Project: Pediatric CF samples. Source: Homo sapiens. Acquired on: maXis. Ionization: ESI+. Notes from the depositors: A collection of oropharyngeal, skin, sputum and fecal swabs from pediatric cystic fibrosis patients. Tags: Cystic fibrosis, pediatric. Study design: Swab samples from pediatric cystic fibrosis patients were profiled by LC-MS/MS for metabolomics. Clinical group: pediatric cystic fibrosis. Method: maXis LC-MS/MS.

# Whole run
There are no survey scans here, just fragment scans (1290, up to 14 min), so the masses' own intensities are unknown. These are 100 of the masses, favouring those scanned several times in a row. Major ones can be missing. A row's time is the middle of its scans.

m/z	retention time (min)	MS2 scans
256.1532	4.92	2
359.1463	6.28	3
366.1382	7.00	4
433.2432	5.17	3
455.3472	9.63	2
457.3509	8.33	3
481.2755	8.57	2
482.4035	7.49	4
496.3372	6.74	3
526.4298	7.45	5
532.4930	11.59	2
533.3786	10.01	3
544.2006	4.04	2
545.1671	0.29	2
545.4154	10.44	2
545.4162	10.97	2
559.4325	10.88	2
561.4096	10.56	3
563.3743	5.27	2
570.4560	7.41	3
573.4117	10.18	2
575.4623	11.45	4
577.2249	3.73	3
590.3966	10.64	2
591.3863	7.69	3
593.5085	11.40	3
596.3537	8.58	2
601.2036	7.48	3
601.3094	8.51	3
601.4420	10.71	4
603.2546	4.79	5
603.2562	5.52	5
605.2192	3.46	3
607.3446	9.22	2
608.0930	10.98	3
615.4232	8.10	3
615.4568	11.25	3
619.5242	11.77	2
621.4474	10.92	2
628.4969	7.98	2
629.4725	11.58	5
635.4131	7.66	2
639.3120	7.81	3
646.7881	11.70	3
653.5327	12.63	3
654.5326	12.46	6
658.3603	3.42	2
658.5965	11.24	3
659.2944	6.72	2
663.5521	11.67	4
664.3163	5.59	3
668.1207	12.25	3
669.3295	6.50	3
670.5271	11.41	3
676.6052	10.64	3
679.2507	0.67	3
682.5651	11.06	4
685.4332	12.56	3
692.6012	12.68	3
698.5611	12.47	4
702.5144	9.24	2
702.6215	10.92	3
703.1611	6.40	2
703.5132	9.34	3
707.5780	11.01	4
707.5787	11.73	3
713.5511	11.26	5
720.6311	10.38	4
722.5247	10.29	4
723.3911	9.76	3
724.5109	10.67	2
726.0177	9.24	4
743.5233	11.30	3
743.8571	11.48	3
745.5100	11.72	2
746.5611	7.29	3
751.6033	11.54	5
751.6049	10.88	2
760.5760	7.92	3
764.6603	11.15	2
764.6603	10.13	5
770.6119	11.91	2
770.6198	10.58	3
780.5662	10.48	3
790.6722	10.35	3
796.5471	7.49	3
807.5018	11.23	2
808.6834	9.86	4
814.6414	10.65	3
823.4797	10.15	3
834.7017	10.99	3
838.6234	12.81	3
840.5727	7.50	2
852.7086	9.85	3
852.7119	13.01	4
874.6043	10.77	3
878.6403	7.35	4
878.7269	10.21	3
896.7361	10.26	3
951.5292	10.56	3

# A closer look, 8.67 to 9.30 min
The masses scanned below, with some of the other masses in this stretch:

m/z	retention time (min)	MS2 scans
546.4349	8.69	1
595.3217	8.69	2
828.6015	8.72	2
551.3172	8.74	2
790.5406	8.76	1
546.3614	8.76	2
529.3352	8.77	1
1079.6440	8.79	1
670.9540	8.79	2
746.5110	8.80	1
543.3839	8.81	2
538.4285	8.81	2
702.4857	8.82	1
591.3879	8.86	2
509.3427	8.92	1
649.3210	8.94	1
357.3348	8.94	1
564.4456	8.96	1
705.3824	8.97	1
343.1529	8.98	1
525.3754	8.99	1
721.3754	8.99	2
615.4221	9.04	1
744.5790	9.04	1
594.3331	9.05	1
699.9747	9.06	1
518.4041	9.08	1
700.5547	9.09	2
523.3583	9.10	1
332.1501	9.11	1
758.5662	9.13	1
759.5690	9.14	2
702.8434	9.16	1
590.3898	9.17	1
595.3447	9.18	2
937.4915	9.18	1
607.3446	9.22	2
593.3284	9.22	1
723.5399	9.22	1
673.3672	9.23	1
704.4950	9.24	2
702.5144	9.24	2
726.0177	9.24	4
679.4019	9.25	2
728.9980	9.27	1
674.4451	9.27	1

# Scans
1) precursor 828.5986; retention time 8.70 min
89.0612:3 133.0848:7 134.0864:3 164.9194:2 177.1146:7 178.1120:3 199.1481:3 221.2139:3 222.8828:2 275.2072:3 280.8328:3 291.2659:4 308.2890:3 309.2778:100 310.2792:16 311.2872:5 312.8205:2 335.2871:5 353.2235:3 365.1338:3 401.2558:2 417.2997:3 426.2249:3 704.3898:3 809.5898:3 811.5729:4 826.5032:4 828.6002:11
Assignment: [M+NH4]+ of C42H82O14; a weak lead is CCCCCCCCC=CCCCCCCCC(=O)OCCOCCOCCOCCOCCOCCOCCOCCOCCOCCOCCOCCO or something close to it.
Peak assignments: 133.0848 = C6H13O3+; 309.2778 = C20H37O2+; 828.6002 = C42H86NO14+ precursor

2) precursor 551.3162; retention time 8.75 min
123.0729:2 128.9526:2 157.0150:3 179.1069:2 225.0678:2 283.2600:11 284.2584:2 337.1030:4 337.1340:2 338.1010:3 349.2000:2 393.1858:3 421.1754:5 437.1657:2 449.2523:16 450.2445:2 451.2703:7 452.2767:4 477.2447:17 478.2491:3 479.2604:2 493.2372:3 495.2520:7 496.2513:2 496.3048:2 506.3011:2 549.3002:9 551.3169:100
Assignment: Ion formula probably C28H48NaO9+. Another ion of the same compound would help confirm this.

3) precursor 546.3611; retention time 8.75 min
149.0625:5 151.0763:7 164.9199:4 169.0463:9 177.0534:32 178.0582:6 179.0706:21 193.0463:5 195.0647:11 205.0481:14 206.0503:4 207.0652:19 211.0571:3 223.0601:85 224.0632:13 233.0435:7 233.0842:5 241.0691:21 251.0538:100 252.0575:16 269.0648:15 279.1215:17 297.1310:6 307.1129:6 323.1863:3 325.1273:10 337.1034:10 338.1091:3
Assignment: C28H52NO9+; most likely C28H48O9 as [M+NH4]+. No structure assigned.
Peak assignments: 177.0534 = C10H9O3+; 179.0706 = C10H11O3+; 195.0647 = C10H11O4+; 205.0481 = C11H9O4+; 207.0652 = C11H11O4+; 223.0601 = C11H11O5+; 233.0435 = C12H9O5+; 241.0691 = C11H13O6+; 251.0538 = C12H11O6+; 269.0648 = C12H13O7+; 279.1215 = C15H19O5+; 297.1310 = C15H21O6+

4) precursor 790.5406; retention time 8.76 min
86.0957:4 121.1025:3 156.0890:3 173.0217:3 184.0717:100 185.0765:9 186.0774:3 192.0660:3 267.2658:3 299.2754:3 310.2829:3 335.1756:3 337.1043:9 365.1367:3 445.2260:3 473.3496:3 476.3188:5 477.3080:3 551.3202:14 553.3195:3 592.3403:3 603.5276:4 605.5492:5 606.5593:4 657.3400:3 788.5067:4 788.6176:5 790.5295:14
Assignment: Ion formula probably C45H77NO8P+. This scan alone may not settle the call.
Peak assignments: 86.0957 = C5H12N+; 605.5492 = C39H73O4+ loss of C6H4NO4P; 790.5295 = C45H77NO8P+ precursor

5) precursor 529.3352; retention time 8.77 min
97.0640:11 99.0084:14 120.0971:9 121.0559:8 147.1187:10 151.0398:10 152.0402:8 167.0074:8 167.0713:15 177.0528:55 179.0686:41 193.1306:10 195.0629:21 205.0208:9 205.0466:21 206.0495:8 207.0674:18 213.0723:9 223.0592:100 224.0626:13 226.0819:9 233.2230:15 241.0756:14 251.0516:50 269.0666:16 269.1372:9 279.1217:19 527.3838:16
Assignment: Comes out with scan 3, and the two masses fit one molecule, C28H48O9, as [M+NH4]+ there and [M+H]+ here. That would make the ion C28H49O9+.

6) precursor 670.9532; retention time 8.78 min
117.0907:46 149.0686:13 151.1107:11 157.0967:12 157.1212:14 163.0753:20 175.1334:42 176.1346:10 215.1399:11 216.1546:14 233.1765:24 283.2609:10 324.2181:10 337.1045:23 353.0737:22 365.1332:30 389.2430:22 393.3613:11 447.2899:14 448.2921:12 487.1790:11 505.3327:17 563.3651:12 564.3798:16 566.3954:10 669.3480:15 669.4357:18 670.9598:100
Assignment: By mass alone: 157.0967 C7H13N2O2+, 117.0907 C6H13O2+.

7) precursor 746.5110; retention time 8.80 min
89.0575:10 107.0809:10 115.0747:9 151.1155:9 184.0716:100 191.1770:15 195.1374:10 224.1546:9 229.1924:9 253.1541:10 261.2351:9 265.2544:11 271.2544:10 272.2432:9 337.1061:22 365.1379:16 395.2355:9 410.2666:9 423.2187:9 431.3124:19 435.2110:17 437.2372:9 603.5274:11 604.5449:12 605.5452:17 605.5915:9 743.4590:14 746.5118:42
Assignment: Ion formula probably C43H73NO7P+.
Peak assignments: 115.0747 = C6H11O2+; 195.1374 = C12H19O2+; 431.3124 = C27H43O4+; 604.5449 = C42H70NO+ loss of CH3O6P; 746.5118 = C43H73NO7P+ precursor

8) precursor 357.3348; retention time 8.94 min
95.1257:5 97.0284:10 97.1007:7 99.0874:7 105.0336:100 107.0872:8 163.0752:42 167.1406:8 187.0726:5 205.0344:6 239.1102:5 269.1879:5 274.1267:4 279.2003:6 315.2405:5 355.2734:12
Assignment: Ion formula probably C22H45O3+. This scan alone may not settle the call.

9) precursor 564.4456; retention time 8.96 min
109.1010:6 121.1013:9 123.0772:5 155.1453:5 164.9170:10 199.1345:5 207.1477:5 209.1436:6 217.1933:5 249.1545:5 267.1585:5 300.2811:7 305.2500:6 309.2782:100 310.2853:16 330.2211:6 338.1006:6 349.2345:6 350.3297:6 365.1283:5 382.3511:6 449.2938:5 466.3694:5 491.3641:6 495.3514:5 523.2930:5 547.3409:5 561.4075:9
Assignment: Ion formula probably C30H62NO8+.
Peak assignments: 109.1010 = C8H13+; 121.1013 = C9H13+; 217.1933 = C16H25+; 267.1585 = C15H23O4+; 309.2782 = C20H37O2+

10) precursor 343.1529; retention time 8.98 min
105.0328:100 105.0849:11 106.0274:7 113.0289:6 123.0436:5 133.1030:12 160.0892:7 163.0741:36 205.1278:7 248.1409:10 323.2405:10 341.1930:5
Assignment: [M+H]+ of C20H22O5; probably Di(propylene glycol) dibenzoate, CC(COCC(C)OC(=O)c1ccccc1)OC(=O)c1ccccc1 or a near isomer. Likely class: Benzene and substituted derivatives.
Peak assignments: 105.0328 = C7H5O+; 123.0436 = C7H7O2+; 163.0741 = C10H11O2+ loss of C10H12O3
Ranked candidates for C20H22O5 [M+H]+: Di(propylene glycol) dibenzoate, CC(COCC(C)OC(=O)c1ccccc1)OC(=O)c1ccccc1 0.29; 2-(2-benzoyloxypropoxy)propyl benzoate, CC(COC(=O)c1ccccc1)OCC(C)OC(=O)c1ccccc1 0.15; 3-(3-benzoyloxypropoxy)propyl benzoate, O=C(OCCCOCCCOC(=O)c1ccccc1)c1ccccc1 0.11; 2-(1-benzoyloxypropan-2-yloxy)propyl benzoate, CC(COC(=O)c1ccccc1)OC(C)COC(=O)c1ccccc1 0.06; none of these 0.39

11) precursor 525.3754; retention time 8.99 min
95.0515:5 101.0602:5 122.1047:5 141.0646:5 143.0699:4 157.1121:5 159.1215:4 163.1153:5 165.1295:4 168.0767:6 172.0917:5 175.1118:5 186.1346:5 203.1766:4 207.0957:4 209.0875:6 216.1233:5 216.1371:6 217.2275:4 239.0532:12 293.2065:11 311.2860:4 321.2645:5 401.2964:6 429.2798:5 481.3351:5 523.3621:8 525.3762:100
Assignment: Ion formula probably C28H54NaO7+. Another ion of the same compound would help confirm this.

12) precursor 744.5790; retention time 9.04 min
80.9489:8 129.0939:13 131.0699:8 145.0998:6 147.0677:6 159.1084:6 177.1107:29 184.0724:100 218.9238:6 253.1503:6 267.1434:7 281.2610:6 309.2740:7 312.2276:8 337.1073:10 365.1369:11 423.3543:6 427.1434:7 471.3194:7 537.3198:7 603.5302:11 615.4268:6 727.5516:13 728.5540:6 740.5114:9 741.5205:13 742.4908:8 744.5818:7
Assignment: Losses from the precursor: NH3 to 727.5516. By mass alone: 131.0699 C6H11O3+.

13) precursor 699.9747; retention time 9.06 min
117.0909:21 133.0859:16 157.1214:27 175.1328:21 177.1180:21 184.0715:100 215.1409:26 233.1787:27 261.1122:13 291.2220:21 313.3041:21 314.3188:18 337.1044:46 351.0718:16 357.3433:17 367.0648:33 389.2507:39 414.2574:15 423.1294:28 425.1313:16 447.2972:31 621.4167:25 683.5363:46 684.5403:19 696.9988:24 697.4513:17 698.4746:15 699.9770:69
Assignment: By mass alone: 133.0859 C6H13O3+, 117.0909 C6H13O2+. Possible markers: 133.0859 (polyethylene glycol unit).

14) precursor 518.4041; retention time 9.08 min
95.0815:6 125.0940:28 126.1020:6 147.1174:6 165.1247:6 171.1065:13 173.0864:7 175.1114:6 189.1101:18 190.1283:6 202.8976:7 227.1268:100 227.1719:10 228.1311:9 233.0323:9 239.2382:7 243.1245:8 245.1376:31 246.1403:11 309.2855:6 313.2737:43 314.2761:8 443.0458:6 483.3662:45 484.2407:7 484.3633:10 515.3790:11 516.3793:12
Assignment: Ion formula probably C28H56NO7+.
Peak assignments: 175.1114 = C12H15O+; 227.1268 = C12H19O4+; 245.1376 = C12H21O5+; 313.2737 = C19H37O3+; 483.3662 = C28H51O6+ loss of H2O + NH3; 484.3633 = C27H50NO6+

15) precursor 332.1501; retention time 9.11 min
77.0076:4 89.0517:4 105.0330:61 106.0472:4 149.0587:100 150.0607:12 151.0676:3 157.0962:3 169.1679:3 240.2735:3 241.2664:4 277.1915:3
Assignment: [M+NH4]+ of C18H18O5; best candidate, uncertain: Diethylene glycol dibenzoate, O=C(OCCOCCOC(=O)c1ccccc1)c1ccccc1. This scan alone may not settle the call.
Peak assignments: 105.0330 = C7H5O+; 149.0587 = C9H9O2+ loss of C9H13NO3
Ranked candidates for C18H18O5 [M+NH4]+: Diethylene glycol dibenzoate, O=C(OCCOCCOC(=O)c1ccccc1)c1ccccc1 0.65; none of these 0.35

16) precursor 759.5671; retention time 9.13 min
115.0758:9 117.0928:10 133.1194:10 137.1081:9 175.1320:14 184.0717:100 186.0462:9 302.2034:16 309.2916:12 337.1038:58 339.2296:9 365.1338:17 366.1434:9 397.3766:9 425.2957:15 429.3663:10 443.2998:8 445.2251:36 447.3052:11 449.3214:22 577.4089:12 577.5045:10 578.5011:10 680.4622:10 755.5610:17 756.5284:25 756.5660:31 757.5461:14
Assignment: Probably PC 34:2, C42H80NO8P, as [M+H]+. The selected precursor is its M+1 isotope peak.

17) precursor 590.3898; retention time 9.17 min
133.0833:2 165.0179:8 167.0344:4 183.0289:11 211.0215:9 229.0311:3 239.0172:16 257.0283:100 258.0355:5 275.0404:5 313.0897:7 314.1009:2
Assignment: Ion formula probably C30H56NO10+.
Peak assignments: 165.0179 = C8H5O4+; 183.0289 = C8H7O5+; 239.0172 = C10H7O7+; 257.0283 = C10H9O8+; 275.0404 = C10H11O9+; 313.0897 = C14H17O8+

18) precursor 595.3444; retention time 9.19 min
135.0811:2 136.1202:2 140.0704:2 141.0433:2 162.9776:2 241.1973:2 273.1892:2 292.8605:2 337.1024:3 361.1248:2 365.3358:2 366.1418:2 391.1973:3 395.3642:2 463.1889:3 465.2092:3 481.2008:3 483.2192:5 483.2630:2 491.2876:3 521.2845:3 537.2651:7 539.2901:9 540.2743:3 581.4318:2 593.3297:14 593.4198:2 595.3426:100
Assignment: By mass alone: 140.0704 C7H10NO2+.

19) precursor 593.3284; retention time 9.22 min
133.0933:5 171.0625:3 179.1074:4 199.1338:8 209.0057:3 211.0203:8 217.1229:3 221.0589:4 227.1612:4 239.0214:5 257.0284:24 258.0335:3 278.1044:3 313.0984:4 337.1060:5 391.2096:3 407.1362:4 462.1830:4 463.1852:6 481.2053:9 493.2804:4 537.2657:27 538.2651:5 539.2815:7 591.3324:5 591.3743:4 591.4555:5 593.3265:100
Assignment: Losses from the precursor: C4H8 to 537.2657.

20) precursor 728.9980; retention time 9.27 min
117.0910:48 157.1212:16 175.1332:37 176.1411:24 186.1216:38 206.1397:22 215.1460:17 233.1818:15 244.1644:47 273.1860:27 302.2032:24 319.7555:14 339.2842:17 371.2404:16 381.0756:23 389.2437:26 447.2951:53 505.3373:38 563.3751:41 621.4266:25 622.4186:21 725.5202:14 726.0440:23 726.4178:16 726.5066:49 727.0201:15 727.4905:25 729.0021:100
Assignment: By mass alone: 117.0910 C6H13O2+.

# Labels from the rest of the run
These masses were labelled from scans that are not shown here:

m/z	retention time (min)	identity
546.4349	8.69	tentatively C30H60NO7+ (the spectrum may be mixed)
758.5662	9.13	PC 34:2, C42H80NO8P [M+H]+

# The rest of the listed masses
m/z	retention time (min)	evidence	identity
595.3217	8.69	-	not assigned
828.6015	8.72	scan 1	tentatively CCCCCCCCC=CCCCCCCCC(=O)OCCOCCOCCOCCOCCOCCOCCOCCOCCOCCOCCOCCO or an isomer, C42H82O14 [M+NH4]+, usually a lab contaminant
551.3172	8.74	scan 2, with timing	probably [M+Na]+ of the molecule that gives 546.3614 (C28H48O9)
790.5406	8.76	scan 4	tentatively C45H77NO8P+
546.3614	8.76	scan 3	probably C28H48O9 [M+NH4]+
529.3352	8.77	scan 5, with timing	probably [M+H]+ of the molecule that gives 546.3614 (C28H48O9)
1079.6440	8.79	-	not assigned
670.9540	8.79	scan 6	not assigned
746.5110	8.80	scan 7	tentatively C43H73NO7P+
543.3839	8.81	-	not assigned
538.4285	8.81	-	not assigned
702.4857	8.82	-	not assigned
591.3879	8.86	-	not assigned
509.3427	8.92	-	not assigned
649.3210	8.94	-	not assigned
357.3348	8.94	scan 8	tentatively C22H45O3+
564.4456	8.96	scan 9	tentatively C30H62NO8+
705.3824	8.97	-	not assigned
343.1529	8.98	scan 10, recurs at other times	likely Di(propylene glycol) dibenzoate or an isomer, C20H22O5 [M+H]+, usually a lab contaminant (perhaps background, or a peak's tail)
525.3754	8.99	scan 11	tentatively C28H54NaO7+
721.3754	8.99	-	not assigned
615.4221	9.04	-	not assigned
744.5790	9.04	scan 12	not assigned
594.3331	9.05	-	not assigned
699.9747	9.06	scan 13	not assigned
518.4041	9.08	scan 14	tentatively C28H56NO7+
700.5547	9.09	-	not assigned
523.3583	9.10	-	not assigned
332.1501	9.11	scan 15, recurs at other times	tentatively Diethylene glycol dibenzoate, C18H18O5 [M+NH4]+, usually a lab contaminant (perhaps background, or a peak's tail)
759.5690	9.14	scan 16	perhaps an isotope peak of C42H81NO8P+
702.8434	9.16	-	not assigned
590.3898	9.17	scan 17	tentatively C30H56NO10+
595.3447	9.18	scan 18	not assigned
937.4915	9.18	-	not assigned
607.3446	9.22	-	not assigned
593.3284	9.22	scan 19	not assigned
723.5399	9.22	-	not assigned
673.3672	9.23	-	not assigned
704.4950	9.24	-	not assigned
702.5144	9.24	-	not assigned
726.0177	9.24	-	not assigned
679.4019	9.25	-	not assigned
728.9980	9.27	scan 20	not assigned
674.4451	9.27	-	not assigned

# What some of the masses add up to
- At 8.76 min, 3 masses probably come from one molecule, C28H48O9: 546.3614 [M+NH4]+, 529.3352 [M+H]+ and 551.3172 [M+Na]+.